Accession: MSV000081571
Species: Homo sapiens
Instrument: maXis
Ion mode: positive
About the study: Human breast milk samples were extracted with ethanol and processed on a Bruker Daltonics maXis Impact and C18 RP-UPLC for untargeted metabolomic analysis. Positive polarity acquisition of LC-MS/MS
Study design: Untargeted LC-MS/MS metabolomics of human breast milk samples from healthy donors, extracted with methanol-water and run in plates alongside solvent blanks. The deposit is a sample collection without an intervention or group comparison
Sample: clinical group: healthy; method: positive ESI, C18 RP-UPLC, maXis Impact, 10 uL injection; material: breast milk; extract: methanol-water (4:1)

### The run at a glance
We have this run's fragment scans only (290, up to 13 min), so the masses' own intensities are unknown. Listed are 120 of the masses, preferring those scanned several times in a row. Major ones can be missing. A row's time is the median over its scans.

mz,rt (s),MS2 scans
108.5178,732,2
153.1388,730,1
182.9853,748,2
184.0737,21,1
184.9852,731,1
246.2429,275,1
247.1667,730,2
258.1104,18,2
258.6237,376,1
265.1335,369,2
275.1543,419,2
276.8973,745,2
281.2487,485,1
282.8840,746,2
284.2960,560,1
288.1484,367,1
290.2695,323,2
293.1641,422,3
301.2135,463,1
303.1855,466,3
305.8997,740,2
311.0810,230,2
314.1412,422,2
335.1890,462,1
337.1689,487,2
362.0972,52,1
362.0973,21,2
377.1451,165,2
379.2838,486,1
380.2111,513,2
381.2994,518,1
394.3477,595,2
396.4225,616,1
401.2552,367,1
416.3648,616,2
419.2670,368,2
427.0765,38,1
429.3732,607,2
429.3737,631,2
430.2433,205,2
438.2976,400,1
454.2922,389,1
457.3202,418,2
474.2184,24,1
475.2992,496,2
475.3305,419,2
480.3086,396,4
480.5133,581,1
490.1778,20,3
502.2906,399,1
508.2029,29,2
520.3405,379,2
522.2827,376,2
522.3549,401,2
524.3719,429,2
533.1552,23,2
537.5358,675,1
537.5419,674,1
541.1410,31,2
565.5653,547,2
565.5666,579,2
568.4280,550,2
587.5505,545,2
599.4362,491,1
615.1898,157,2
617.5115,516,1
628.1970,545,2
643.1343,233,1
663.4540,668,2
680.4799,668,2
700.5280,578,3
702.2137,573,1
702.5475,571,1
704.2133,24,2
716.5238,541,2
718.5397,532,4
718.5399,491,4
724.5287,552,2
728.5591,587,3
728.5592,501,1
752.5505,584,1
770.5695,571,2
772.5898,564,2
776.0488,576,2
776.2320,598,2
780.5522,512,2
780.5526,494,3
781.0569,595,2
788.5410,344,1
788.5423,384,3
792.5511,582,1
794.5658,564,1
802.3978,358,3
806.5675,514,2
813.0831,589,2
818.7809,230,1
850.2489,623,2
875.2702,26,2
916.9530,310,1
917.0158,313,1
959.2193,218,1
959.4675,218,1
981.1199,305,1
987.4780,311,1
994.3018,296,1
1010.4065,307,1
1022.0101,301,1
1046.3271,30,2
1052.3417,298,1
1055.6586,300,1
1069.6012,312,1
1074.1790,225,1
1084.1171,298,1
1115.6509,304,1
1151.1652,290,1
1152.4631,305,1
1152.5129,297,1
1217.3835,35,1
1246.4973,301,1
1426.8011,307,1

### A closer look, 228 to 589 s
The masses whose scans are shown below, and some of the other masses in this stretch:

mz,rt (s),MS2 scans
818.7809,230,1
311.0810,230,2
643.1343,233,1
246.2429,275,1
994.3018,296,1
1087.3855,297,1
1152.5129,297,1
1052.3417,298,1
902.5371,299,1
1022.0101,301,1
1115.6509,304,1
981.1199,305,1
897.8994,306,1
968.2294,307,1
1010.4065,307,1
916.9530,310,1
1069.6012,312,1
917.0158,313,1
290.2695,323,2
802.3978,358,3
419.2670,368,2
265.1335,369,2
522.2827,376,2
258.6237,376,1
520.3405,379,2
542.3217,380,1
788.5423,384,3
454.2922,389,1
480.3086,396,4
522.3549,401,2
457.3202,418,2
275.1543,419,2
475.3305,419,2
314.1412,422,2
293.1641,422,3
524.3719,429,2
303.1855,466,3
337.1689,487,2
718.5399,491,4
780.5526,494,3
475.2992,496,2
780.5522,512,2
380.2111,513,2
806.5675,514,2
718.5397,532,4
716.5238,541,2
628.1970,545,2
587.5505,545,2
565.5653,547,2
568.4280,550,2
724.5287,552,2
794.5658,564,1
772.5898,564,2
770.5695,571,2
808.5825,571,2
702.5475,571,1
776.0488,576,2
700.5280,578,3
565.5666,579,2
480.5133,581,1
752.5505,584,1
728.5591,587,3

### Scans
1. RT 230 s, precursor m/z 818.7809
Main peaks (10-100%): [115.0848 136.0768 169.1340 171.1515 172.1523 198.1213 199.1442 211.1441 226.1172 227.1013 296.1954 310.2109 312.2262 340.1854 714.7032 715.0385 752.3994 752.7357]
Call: By mass alone: 169.1340 C9H17N2O+.

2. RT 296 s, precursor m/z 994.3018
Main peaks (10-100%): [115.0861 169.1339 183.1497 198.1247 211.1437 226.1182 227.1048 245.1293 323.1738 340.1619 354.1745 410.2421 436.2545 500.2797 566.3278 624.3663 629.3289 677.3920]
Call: By mass alone: 169.1339 C9H17N2O+, 115.0861 C5H11N2O+.

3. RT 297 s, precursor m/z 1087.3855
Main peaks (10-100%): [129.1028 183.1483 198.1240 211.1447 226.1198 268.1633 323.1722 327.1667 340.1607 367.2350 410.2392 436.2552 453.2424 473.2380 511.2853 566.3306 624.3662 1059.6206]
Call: By mass alone: 129.1028 C6H13N2O+.

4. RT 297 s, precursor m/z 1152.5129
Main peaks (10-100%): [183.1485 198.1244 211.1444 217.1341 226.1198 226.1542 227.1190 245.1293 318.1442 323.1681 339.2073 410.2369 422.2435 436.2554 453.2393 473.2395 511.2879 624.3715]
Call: Unknown.

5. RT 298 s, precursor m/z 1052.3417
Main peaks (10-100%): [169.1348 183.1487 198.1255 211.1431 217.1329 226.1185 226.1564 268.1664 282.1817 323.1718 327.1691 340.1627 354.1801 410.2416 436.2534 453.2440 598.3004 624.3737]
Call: No annotation.

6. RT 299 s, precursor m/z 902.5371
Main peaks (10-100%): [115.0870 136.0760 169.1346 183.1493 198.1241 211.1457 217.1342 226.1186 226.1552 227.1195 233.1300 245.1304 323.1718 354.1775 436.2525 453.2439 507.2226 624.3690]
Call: By mass alone: 136.0760 C8H10NO+, 115.0870 C5H11N2O+. Possible markers: 136.0760 (tyrosine immonium).

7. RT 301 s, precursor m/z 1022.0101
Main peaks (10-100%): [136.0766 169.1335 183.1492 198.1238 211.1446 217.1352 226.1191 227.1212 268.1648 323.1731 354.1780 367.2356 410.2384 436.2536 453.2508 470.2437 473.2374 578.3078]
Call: By mass alone: 136.0766 C8H10NO+. Possible markers: 136.0766 (tyrosine immonium).

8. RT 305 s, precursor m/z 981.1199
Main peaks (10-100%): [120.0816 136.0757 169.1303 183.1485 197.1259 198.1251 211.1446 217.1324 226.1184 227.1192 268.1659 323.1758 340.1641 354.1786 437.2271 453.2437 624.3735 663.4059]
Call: By mass alone: 120.0816 C8H10N+.

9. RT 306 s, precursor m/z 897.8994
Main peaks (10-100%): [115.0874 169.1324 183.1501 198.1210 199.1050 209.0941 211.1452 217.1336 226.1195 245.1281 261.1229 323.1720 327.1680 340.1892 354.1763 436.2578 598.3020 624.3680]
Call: By mass alone: 115.0874 C5H11N2O+.

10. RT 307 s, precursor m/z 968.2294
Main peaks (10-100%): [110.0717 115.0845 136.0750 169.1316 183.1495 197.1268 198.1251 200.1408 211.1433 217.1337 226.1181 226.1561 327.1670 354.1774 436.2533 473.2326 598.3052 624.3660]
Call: By mass alone: 110.0717 C5H8N3+. Possible markers: 110.0717 (histidine immonium).

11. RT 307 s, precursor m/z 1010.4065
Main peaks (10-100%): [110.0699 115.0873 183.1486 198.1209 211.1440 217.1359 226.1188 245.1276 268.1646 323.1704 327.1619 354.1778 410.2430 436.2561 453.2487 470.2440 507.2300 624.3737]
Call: By mass alone: 115.0873 C5H11N2O+.

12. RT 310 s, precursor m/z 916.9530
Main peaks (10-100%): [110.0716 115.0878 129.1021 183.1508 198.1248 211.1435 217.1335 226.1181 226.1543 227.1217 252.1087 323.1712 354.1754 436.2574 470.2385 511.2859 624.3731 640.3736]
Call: By mass alone: 110.0716 C5H8N3+. Possible markers: 110.0716 (histidine immonium).

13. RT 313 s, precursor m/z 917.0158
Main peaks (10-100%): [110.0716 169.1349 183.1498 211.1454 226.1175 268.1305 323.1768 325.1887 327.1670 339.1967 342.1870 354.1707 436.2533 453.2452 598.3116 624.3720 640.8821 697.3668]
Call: By mass alone: 110.0716 C5H8N3+. Possible markers: 110.0716 (histidine immonium).

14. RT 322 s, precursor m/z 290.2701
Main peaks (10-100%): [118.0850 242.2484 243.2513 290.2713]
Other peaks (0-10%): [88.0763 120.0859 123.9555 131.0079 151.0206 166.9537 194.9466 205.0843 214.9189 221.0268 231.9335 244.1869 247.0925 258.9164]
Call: The ion is C16H36NO3+. A better scan would help confirm this.
Fragment ions: 88.0763 C4H10NO+; 242.2484 C15H32NO+ loss of CH4O2; 290.2713 C16H36NO3+ (precursor)
Ranked candidates: 6% 16-hydroxypalmitic acid, O=C(O)CCCCCCCCCCCCCCCO as [M+NH4]+; 4% N,N-bis(2-hydroxyethyl)dodecan-1-amine oxide, CCCCCCCCCCCC[N+]([O-])(CCO)CCO as [M+H]+; 3% hydroxyhexadecanoate, CCCCCCCCCCCCCCC(O)C(=O)O as [M+NH4]+; 87% not listed

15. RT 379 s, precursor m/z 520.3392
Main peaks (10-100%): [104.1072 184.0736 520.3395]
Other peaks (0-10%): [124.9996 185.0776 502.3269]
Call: lysophosphatidylcholine; LPC 18:2; C26H50NO7P; [M+H]+.
Fragment ions: 104.1072 C5H14NO+; 124.9996 C2H6O4P+; 184.0736 C5H15NO4P+; 520.3395 C26H51NO7P+ (precursor)

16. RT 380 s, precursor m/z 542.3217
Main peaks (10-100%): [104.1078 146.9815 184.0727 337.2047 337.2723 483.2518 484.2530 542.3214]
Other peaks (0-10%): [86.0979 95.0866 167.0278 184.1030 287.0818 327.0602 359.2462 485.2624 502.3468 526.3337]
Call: Appears at about the same time as scan 15, and the two masses fit one molecule, C26H50NO7P, as [M+H]+ there and [M+Na]+ here. From this scan alone: Tentatively the lipid LPC 20:5 (C28H48NO7P, [M+H]+). A better scan would help confirm this.
Fragment ions: 95.0866 C7H11+; 104.1078 C5H14NO+; 184.0727 C5H15NO4P+; 483.2518 C25H40O7P+ loss of C3H9N; 542.3214 C28H49NO7P+ (precursor)

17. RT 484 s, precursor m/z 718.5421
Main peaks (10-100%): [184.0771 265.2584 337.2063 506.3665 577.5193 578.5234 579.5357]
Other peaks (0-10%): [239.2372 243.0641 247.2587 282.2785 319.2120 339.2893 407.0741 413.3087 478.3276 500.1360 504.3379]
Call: Tentative composition C39H77NO8P+. A better scan would help confirm this.

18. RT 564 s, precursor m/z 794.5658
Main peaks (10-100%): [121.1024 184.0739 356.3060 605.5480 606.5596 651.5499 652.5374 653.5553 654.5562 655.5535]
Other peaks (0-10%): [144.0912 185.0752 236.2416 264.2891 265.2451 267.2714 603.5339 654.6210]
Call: Tentative composition C45H81NO8P+. A better scan would help confirm this.

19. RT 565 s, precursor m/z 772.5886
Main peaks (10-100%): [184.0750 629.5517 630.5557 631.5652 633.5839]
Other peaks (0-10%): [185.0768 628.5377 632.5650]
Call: The ion is C43H83NO8P+.

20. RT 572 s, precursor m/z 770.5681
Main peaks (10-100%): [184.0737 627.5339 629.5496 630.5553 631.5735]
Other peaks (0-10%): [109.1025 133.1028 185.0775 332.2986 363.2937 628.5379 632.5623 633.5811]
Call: The ion is C43H81NO8P+. A better scan would help confirm this.
Fragment ions: 184.0737 C5H15NO4P+; 627.5339 C41H71O4+; 629.5496 C41H73O4+; 633.5811 C41H77O4+

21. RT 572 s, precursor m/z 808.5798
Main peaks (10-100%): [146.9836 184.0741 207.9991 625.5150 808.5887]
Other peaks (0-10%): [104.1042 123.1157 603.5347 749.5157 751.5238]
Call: Tentative composition C44H84NNaO8P+. Another ion of the same compound would help confirm this.
Fragment ions: 146.9836 C4H4O4P+; 207.9991 C3H8NNaO6P+; 751.5238 C41H77NaO8P+ loss of C3H7N; 808.5887 C44H84NNaO8P+ (precursor)

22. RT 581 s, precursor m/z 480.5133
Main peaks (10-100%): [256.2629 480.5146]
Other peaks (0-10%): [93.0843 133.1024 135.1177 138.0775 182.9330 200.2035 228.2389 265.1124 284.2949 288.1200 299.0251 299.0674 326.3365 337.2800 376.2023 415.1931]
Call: Tentative composition C32H66NO+.

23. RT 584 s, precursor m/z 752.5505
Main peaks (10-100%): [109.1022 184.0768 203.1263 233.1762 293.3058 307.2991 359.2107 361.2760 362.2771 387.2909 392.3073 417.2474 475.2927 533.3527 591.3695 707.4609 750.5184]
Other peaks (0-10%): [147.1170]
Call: By mass alone: 147.1170 C11H15+.

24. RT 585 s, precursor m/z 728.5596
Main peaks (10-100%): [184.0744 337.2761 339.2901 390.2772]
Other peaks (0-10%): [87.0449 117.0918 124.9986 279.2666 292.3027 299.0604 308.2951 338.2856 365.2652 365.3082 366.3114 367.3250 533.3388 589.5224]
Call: Tentative composition C41H79NO7P+.
Fragment ions: 87.0449 C4H7O2+; 117.0918 C6H13O2+; 184.0744 C5H15NO4P+; 308.2951 C20H38NO+; 338.2856 C24H36N+; 339.2901 C21H39O3+; 390.2772 C20H41NO4P+; 589.5224 C38H69O4+

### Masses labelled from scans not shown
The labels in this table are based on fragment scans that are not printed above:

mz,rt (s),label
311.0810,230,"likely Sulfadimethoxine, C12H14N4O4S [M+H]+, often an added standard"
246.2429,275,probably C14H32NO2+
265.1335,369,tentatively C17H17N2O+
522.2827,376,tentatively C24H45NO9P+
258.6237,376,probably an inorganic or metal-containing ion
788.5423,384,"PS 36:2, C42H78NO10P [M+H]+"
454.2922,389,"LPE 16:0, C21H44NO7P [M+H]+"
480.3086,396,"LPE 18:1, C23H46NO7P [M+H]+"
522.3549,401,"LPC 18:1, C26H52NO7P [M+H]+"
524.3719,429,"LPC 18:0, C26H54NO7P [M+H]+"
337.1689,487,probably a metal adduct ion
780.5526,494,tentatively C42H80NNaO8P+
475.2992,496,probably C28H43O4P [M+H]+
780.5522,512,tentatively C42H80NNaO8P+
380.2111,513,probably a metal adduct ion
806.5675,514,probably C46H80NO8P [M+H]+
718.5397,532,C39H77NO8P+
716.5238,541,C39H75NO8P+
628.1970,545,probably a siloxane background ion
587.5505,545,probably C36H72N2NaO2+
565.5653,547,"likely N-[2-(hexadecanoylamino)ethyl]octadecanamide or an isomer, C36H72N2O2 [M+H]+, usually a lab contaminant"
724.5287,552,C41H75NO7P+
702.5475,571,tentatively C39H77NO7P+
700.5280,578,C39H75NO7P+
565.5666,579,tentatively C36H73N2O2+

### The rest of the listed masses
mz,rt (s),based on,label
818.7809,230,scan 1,unassigned
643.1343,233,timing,"probably [2M+Na]+ of the molecule that gives 311.0810 (likely Sulfadimethoxine), often an added standard"
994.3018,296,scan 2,unassigned
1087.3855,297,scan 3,unassigned
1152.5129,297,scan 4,unassigned
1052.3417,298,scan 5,unassigned
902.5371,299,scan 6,unassigned
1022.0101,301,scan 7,unassigned
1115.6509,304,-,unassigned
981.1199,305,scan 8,unassigned
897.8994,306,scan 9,unassigned
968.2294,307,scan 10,unassigned
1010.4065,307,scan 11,unassigned
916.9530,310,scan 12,unassigned
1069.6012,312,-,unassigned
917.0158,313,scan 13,unassigned
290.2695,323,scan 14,probably C16H36NO3+
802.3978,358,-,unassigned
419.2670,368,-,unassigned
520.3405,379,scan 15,"LPC 18:2, C26H50NO7P [M+H]+"
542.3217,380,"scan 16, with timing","tentatively LPC 20:5, C28H48NO7P [M+H]+, though it may just be [M+Na]+ of the molecule that gives 520.3405 (LPC 18:2)"
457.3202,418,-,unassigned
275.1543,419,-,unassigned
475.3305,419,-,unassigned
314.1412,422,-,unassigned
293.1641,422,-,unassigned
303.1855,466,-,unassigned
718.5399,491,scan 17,tentatively C39H77NO8P+
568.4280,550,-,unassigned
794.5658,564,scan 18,tentatively C45H81NO8P+
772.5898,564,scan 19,probably C43H83NO8P+
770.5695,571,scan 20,probably C43H81NO8P+
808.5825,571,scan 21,tentatively C44H84NNaO8P+
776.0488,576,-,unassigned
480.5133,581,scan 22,tentatively C32H66NO+
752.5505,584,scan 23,unassigned
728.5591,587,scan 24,tentatively C41H79NO7P+

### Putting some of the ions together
- At 230 s, 2 masses probably come from one molecule, likely Sulfadimethoxine (C12H14N4O4S), often an added standard: 311.0810 [M+H]+ and 643.1343 [2M+Na]+.